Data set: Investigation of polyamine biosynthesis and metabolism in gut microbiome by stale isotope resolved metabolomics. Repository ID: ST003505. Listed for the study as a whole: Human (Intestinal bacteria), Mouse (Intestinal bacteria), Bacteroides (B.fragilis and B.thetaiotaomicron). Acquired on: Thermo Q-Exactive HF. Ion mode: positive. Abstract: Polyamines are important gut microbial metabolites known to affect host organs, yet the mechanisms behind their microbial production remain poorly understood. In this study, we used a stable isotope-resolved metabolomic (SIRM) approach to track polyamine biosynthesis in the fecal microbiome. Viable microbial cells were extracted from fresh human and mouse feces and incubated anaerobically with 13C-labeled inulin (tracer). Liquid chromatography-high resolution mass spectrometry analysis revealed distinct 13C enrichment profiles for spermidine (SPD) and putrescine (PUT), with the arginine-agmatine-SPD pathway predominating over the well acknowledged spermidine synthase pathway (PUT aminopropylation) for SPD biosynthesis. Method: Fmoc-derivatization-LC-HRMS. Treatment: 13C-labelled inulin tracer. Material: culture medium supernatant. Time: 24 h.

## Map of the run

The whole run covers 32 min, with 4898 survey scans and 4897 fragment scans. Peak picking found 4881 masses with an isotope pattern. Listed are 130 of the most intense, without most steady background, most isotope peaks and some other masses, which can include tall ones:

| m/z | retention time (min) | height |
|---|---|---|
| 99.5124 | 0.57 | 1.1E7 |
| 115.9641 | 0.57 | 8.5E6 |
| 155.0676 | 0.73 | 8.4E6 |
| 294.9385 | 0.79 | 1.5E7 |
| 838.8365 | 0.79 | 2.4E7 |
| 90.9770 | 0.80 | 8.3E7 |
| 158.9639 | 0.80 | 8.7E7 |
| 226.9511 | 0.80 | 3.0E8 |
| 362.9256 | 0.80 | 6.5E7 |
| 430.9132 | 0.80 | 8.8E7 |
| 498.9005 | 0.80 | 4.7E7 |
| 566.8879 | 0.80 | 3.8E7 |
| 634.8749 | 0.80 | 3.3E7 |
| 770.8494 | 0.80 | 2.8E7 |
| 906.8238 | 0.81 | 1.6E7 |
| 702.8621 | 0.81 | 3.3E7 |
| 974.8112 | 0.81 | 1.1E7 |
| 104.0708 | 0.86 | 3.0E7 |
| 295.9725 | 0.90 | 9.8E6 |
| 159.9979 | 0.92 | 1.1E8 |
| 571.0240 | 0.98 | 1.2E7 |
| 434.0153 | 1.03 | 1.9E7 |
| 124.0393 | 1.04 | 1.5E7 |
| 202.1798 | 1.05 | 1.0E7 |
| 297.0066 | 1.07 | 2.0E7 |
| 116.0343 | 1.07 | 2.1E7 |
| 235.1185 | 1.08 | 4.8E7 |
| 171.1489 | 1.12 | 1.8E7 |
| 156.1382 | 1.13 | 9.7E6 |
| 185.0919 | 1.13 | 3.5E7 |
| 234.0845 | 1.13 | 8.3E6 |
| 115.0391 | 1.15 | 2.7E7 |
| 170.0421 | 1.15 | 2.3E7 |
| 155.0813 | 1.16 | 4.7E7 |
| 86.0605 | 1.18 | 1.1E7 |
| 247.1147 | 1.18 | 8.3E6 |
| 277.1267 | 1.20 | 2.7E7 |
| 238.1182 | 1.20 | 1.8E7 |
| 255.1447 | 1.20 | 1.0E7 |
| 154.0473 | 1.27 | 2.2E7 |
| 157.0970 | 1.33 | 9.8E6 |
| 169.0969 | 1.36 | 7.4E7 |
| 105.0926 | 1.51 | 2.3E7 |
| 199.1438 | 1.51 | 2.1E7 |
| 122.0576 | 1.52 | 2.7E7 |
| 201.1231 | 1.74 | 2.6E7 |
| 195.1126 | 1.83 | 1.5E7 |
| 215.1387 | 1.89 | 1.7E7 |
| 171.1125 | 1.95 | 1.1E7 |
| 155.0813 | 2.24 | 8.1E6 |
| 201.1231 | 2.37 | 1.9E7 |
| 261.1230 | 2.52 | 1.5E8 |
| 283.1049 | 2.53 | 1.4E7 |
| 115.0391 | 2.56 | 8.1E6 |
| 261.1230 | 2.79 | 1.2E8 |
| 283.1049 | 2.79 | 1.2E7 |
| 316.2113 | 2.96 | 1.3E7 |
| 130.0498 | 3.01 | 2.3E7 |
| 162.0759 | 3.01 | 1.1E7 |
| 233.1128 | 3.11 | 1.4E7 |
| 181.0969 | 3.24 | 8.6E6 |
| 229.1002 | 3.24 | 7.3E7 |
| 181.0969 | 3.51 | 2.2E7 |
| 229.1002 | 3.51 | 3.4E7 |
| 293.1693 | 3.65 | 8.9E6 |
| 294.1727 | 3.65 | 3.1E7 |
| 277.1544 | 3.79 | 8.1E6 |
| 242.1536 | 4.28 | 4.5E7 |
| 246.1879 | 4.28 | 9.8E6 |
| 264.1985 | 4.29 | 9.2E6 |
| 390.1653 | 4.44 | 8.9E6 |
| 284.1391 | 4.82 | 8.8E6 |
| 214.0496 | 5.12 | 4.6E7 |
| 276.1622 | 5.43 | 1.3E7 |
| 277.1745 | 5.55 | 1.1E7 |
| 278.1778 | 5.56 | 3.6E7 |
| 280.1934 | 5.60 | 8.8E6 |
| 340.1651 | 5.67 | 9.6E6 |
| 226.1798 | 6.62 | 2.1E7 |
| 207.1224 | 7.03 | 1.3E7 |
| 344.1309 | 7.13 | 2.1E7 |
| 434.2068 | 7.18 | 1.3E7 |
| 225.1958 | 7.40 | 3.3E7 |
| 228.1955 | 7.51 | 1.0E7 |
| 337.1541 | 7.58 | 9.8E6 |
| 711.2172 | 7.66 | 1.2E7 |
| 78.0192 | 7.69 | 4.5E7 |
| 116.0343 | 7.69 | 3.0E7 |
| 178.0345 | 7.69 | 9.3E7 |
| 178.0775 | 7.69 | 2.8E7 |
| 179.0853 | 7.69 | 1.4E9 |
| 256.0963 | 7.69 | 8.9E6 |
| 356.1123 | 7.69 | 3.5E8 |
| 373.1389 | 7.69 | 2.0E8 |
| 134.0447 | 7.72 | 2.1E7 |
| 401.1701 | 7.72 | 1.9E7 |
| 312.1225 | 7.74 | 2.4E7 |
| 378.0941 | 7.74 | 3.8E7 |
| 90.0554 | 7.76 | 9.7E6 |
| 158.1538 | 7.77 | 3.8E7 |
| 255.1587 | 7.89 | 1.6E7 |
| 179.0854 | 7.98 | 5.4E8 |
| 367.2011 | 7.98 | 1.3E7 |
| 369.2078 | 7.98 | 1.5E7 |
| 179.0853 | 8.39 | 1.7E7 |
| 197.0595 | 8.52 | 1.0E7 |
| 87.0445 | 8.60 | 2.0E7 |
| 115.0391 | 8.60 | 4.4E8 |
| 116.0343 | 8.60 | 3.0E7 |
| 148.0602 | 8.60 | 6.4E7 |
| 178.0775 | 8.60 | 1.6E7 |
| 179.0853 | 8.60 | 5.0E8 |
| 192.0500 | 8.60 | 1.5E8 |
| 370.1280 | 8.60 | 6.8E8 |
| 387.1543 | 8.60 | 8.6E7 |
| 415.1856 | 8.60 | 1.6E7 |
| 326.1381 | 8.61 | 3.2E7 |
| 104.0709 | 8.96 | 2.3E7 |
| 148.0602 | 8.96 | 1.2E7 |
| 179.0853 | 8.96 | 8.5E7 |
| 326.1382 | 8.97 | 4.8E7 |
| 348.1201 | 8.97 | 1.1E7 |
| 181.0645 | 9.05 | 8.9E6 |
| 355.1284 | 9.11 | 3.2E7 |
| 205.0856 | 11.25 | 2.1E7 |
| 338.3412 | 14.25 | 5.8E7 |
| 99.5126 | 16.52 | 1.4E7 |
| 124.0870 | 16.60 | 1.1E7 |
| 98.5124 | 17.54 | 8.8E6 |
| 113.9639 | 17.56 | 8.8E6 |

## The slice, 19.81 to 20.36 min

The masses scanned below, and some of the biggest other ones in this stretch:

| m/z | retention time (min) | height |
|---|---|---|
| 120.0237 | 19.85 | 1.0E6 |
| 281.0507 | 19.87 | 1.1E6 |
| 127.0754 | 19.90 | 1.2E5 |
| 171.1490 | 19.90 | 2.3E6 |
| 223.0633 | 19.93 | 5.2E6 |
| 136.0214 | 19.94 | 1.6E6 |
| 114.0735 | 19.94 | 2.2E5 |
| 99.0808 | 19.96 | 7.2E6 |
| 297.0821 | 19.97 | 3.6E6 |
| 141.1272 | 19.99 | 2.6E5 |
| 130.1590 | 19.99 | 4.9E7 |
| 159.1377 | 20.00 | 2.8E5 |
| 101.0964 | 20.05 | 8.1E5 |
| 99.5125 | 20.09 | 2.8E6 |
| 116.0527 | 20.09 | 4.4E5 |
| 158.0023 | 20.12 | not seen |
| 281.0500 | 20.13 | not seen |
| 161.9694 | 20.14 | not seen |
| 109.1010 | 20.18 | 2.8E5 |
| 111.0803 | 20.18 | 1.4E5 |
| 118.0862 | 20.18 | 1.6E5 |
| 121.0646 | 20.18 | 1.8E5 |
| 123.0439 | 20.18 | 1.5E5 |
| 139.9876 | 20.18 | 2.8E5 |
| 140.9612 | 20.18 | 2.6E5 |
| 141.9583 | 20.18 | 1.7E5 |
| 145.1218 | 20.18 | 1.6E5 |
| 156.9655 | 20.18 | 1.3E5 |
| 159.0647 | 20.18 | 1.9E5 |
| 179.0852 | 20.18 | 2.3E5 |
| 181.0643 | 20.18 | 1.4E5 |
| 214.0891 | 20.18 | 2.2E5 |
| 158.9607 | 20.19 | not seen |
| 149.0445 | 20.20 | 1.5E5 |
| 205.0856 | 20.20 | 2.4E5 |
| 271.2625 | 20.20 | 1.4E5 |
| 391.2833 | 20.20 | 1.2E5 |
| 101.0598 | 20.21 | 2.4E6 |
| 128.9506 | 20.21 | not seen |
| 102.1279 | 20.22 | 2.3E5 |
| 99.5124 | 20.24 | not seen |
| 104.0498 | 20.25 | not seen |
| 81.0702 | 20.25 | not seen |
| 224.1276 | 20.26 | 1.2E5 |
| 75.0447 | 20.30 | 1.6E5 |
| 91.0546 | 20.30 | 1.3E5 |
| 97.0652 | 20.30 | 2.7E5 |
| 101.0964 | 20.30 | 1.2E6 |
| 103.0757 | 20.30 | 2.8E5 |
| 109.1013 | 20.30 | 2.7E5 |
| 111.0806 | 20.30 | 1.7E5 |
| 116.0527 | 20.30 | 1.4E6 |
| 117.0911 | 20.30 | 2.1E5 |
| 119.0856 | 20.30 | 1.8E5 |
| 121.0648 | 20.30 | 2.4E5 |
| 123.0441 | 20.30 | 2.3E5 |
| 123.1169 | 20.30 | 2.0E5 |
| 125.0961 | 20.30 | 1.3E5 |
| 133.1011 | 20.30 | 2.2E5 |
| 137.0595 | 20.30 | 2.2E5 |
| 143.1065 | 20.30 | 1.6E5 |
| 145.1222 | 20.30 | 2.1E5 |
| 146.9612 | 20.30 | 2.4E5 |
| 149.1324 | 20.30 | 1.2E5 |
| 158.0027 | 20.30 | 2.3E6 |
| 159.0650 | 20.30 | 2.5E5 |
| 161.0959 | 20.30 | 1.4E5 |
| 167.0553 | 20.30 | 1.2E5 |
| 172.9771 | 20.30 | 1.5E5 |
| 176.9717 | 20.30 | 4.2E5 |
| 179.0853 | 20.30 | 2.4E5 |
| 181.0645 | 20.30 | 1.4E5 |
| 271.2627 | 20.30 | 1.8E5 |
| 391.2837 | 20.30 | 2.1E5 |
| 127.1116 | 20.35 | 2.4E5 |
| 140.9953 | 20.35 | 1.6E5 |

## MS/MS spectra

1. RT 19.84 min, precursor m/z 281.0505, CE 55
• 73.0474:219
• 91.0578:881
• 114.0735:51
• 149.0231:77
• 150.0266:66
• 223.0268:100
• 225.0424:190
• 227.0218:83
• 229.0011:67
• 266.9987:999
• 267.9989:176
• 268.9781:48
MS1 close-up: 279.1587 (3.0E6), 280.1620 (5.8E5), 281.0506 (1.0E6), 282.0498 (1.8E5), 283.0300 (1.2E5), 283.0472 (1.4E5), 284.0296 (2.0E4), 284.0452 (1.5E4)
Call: Likely siloxane background ion. Confidence 0.95.

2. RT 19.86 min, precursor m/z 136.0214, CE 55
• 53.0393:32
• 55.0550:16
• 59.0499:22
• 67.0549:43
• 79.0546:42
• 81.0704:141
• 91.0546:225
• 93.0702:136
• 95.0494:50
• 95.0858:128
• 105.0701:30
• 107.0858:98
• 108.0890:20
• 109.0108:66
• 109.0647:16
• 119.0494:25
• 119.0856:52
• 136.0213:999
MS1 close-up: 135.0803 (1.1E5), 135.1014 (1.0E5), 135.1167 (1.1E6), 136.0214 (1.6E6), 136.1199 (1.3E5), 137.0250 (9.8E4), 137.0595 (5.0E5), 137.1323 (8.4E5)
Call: Best ion formula, uncertain: C7H6NS+.

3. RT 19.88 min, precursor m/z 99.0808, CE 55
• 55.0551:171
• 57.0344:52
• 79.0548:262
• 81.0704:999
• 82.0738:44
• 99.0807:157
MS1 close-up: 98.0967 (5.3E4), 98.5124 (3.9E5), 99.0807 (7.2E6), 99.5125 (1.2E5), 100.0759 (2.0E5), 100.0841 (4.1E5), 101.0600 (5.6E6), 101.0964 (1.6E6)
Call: Likely formula C6H10O ([M+H]+, ion C6H11O+). Confidence 0.79.
Ranked candidates for C6H10O [M+H]+:
- Cyclohexanone, O=C1CCCCC1, p=0.25
- 3-methylcyclopentanone, CC1CCC(=O)C1, p=0.08
- 4-hexen-3-one, CC=CC(=O)CC, p=0.07
- none of these, p=0.60
Assigned peaks:
- m/z 99.0807 C6H11O+ precursor
- m/z 81.0704 C6H9+ (loss of H2O)
- m/z 57.0344 C3H5O+ (loss of C3H6)
- m/z 55.0551 C4H7+ (loss of C2H4O)

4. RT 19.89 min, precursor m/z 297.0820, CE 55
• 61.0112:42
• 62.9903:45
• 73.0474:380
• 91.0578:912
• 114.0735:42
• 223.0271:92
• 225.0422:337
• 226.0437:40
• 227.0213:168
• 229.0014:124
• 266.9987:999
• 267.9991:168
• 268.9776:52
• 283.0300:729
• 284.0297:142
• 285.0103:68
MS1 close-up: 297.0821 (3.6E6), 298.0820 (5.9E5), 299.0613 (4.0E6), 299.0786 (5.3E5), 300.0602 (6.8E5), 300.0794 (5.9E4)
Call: Likely siloxane background ion. Confidence 0.95.

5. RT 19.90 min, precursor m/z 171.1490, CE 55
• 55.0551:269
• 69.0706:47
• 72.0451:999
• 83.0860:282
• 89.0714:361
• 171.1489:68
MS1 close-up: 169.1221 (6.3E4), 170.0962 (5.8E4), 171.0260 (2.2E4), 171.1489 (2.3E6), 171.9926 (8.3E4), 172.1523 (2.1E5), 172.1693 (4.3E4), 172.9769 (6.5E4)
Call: Likely formula C9H18N2O ([M+H]+, ion C9H19N2O+). Confidence 0.88.
Ranked candidates for C9H18N2O [M+H]+:
- 3-Cyclohexyl-1,1-dimethylurea, CN(C)C(=O)NC1CCCCC1, p=0.27
- none of these, p=0.73
Assigned peaks:
- m/z 171.1489 C9H19N2O+ precursor
- m/z 89.0714 C3H9N2O+ (loss of C6H10)
- m/z 83.0860 C6H11+ (loss of C3H8N2O)
- m/z 72.0451 C3H6NO+ (loss of C6H13N)
- m/z 69.0706 C5H9+
- m/z 55.0551 C4H7+

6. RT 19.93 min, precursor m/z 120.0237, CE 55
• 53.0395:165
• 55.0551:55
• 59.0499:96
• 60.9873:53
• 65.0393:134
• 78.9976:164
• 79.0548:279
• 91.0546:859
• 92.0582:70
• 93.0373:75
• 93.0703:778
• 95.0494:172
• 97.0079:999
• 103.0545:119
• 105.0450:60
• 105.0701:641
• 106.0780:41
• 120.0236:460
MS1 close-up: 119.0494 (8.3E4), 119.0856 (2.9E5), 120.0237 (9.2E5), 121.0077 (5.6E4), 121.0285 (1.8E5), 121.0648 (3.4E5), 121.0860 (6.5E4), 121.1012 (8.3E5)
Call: Unknown.

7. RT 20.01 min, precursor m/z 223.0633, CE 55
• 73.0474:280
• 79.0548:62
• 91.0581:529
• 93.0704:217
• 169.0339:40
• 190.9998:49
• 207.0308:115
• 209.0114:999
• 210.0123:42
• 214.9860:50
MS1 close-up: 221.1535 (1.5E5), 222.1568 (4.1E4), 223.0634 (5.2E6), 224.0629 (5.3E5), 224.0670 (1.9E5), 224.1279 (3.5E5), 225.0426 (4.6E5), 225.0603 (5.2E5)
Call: By mass alone: 93.0704 C7H9+, 79.0548 C6H7+.

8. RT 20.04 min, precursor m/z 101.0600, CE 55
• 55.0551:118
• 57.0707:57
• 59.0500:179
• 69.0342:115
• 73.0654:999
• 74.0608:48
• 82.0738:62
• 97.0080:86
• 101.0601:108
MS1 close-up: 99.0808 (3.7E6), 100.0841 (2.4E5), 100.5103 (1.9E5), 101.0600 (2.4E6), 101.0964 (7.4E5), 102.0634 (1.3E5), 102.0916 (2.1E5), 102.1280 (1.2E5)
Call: Best ion formula, uncertain: C5H9O2+. Confidence 0.70.
Ranked candidates for C5H8O2 [M+H]+:
- Acetylacetone, CC(=O)CC(C)=O, p=0.28
- none of these, p=0.72
Assigned peaks:
- m/z 101.0601 C5H9O2+ precursor
- m/z 73.0654 C4H9O+ (loss of CO)
- m/z 69.0342 C4H5O+ (loss of CH4O)
- m/z 59.0500 C3H7O+ (loss of C2H2O)
- m/z 57.0707 C4H9+ (loss of CO2)
- m/z 55.0551 C4H7+ (loss of CH2O2)

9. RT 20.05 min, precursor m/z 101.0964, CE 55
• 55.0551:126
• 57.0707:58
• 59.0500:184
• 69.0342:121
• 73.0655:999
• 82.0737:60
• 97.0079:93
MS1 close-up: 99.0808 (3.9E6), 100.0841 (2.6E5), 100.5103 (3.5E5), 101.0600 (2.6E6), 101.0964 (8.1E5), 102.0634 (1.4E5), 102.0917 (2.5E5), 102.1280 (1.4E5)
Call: Best ion formula, uncertain: C6H13O+. Confidence 0.58. The spectrum may be mixed.
Ranked candidates for C6H12O [M+H]+:
- 2-ethyl-2-methylcyclopropan-1-ol, CCC1(C)CC1O, p=0.09
- 2-Methylpentanal, CCCC(C)C=O, p=0.08
- 2-Hexanone, CCCCC(C)=O, p=0.07
- 1-ethoxy-2-methylcyclopropane, CCOC1CC1C, p=0.05
- none of these, p=0.71
Assigned peaks:
- m/z 73.0655 C4H9O+ (loss of C2H4)
- m/z 59.0500 C3H7O+ (loss of C3H6)
- m/z 57.0707 C4H9+ (loss of C2H4O)
- m/z 55.0551 C4H7+ (loss of C2H6O)

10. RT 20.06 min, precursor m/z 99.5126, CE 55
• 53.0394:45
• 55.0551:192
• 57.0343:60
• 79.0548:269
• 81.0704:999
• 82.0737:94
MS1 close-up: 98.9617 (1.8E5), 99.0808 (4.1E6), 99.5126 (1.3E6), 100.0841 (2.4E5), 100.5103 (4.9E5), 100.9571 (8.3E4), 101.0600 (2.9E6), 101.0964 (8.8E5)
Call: Unknown. The spectrum may be mixed.

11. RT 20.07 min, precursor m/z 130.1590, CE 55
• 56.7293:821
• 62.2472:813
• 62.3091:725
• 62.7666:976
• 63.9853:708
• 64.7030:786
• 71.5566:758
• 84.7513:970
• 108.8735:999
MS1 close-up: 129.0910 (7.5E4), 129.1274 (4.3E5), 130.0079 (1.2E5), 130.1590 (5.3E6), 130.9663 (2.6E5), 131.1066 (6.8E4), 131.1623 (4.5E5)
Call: The ion is C8H20N+. A better scan would help confirm this. Much of the strong signal is not assigned to this ion.

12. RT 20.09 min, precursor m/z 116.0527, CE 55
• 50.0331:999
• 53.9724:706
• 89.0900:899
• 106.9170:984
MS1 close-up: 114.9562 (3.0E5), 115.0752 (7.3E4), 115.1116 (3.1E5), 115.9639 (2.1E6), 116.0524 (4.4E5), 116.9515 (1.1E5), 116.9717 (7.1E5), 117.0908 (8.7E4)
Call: Best ion formula, uncertain: C5H10NS+. Much of the strong signal is not assigned to this ion. The spectrum may be mixed.

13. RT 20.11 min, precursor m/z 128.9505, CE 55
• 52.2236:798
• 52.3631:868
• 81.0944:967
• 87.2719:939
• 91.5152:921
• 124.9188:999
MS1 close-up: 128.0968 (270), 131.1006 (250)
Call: Likely iron adduct ion: FeC2H3NO2+. A better scan would help confirm this. Confidence 0.87.

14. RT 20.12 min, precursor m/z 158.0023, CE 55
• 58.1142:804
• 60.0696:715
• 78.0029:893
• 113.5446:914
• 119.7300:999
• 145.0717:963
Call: Likely inorganic or metal-containing ion. A better scan would help confirm this. Confidence 0.51.

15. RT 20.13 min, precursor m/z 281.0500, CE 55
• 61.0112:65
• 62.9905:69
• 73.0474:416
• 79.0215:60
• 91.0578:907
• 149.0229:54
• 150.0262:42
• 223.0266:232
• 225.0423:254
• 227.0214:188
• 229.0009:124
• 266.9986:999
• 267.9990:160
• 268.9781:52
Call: Likely siloxane background ion. Confidence 0.95.

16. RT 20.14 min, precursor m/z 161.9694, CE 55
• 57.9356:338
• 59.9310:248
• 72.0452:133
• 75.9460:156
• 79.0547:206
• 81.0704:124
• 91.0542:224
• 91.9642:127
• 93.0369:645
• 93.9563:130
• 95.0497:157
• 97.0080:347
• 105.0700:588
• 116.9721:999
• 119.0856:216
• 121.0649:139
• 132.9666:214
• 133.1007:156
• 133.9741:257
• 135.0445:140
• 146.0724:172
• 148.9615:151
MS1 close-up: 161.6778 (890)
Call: Mass differences fit CO to 133.9741.

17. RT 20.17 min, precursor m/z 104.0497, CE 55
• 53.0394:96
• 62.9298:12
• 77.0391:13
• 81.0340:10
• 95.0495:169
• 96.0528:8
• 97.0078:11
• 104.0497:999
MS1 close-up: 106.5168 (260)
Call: The ion is C7H6N+.

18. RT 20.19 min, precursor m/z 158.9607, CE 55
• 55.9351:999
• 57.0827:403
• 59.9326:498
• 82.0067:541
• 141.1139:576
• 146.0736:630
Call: Likely inorganic or metal-containing ion. A better scan would help confirm this. Confidence 0.66.

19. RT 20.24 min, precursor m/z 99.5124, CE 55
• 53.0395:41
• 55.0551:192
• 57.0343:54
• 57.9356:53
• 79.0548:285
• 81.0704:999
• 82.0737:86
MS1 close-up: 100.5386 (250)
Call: Unknown.

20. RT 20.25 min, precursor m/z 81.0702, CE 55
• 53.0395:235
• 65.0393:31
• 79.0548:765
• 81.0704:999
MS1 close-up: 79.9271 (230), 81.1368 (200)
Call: Mass differences fit C2H4 to 53.0395. By mass alone: 79.0548 C6H7+.

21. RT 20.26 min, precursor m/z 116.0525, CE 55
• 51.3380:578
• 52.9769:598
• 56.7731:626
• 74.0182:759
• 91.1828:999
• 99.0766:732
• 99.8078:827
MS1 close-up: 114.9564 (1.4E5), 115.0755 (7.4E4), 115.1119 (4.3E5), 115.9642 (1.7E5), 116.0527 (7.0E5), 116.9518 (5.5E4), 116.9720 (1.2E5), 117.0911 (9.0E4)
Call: Likely aluminium adduct ion: AlC3H9N2O+. A better scan would help confirm this. Confidence 0.72.

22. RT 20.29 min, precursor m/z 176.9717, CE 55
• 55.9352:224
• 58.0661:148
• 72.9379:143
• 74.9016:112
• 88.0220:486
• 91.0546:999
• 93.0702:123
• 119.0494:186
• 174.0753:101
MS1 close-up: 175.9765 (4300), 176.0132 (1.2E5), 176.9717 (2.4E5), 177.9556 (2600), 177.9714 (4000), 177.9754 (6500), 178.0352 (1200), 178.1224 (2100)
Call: Unassigned.

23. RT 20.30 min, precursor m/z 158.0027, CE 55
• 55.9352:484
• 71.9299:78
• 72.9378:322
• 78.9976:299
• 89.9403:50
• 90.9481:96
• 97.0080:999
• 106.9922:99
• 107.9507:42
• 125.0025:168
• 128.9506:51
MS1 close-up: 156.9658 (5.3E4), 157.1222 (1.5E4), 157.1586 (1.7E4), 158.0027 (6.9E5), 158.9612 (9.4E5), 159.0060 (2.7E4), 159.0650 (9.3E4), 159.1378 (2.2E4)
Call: Likely inorganic or metal-containing ion. A better scan would help confirm this. Confidence 0.78.

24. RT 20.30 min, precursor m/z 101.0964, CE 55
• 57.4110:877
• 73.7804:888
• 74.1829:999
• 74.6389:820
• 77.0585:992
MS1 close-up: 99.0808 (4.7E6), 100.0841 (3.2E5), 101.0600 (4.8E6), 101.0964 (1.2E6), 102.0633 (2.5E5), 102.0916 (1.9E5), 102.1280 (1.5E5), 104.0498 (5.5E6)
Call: Best ion formula, uncertain: C6H13O+. A better scan would help confirm this. Much of the strong signal is not assigned to this ion. The spectrum may be mixed.

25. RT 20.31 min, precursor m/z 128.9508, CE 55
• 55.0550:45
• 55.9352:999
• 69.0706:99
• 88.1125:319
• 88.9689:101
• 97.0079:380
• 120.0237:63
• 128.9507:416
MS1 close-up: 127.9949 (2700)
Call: Likely iron adduct ion: FeC2H3NO2+. Confidence 0.97.

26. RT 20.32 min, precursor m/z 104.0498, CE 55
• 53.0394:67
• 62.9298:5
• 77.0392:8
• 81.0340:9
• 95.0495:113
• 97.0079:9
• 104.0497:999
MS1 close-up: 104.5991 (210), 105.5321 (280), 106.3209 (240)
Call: The ion is C7H6N+.

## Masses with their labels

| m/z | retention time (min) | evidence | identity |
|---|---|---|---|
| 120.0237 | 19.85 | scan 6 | no label |
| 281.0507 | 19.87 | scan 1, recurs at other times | probably a siloxane background ion (perhaps background, or a peak's tail) |
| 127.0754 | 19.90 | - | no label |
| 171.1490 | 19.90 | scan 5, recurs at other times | probably C9H18N2O [M+H]+ (perhaps background, or a peak's tail) |
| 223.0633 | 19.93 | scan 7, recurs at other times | no label (perhaps background, or a peak's tail) |
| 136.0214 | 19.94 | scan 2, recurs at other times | tentatively C7H6NS+ (perhaps background, or a peak's tail) |
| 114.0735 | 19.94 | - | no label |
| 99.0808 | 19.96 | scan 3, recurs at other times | probably C6H10O [M+H]+ (perhaps background, or a peak's tail) |
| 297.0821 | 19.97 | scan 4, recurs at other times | probably a siloxane background ion (perhaps background, or a peak's tail) |
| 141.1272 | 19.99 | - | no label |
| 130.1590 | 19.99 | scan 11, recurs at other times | probably C8H20N+ (the spectrum may be mixed) (perhaps background, or a peak's tail) |
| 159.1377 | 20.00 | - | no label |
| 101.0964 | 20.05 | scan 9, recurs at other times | tentatively C6H13O+ (the spectrum may be mixed) (perhaps background, or a peak's tail) |
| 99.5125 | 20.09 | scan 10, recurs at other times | no label (perhaps background, or a peak's tail) |
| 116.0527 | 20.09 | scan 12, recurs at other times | tentatively C5H10NS+ (the spectrum may be mixed) (perhaps background, or a peak's tail) |
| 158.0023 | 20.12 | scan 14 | probably an inorganic or metal-containing ion (not in the survey scan, so doubtful) |
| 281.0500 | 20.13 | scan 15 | probably a siloxane background ion (not in the survey scan, so doubtful) |
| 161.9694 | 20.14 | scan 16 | no label |
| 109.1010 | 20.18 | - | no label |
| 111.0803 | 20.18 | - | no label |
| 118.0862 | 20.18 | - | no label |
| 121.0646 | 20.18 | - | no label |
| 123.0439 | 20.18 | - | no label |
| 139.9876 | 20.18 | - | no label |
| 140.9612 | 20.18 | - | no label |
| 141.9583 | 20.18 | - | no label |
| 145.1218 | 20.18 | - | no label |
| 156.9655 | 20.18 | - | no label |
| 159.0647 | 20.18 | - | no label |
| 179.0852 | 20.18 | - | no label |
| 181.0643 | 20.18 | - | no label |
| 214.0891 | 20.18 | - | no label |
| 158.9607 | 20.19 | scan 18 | probably an inorganic or metal-containing ion (not in the survey scan, so doubtful) |
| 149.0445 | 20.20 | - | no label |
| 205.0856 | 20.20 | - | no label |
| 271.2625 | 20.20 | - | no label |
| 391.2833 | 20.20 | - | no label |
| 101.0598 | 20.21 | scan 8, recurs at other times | tentatively C5H9O2+ (perhaps background, or a peak's tail) |
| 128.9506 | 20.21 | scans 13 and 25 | probably an iron adduct ion (not in the survey scan, so doubtful) |
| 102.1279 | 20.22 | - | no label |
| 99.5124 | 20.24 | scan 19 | no label |
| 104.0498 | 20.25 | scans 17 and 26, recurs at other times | probably C7H6N+ (not in the survey scan, so doubtful) (perhaps background, or a peak's tail) |
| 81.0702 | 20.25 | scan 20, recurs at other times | no label (perhaps background, or a peak's tail) |
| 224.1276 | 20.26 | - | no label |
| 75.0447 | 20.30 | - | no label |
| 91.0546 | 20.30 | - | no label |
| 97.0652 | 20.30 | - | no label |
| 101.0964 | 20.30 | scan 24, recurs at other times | tentatively C6H13O+ (the spectrum may be mixed) (perhaps background, or a peak's tail) |
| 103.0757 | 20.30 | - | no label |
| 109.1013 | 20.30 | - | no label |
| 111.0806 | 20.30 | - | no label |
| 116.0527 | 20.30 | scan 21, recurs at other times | probably an aluminium adduct ion (perhaps background, or a peak's tail) |
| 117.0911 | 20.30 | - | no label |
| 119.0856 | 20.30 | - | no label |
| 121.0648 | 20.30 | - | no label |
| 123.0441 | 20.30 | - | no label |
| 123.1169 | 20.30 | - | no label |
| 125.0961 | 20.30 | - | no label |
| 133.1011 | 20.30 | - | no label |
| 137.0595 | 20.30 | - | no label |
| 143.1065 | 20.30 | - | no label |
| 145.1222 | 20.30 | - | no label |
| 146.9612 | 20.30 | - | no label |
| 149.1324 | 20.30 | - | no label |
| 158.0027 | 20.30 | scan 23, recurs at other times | probably an inorganic or metal-containing ion (perhaps background, or a peak's tail) |
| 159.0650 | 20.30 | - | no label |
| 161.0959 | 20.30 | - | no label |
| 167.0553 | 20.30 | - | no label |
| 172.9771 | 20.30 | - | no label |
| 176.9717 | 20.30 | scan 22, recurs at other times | no label (perhaps background, or a peak's tail) |
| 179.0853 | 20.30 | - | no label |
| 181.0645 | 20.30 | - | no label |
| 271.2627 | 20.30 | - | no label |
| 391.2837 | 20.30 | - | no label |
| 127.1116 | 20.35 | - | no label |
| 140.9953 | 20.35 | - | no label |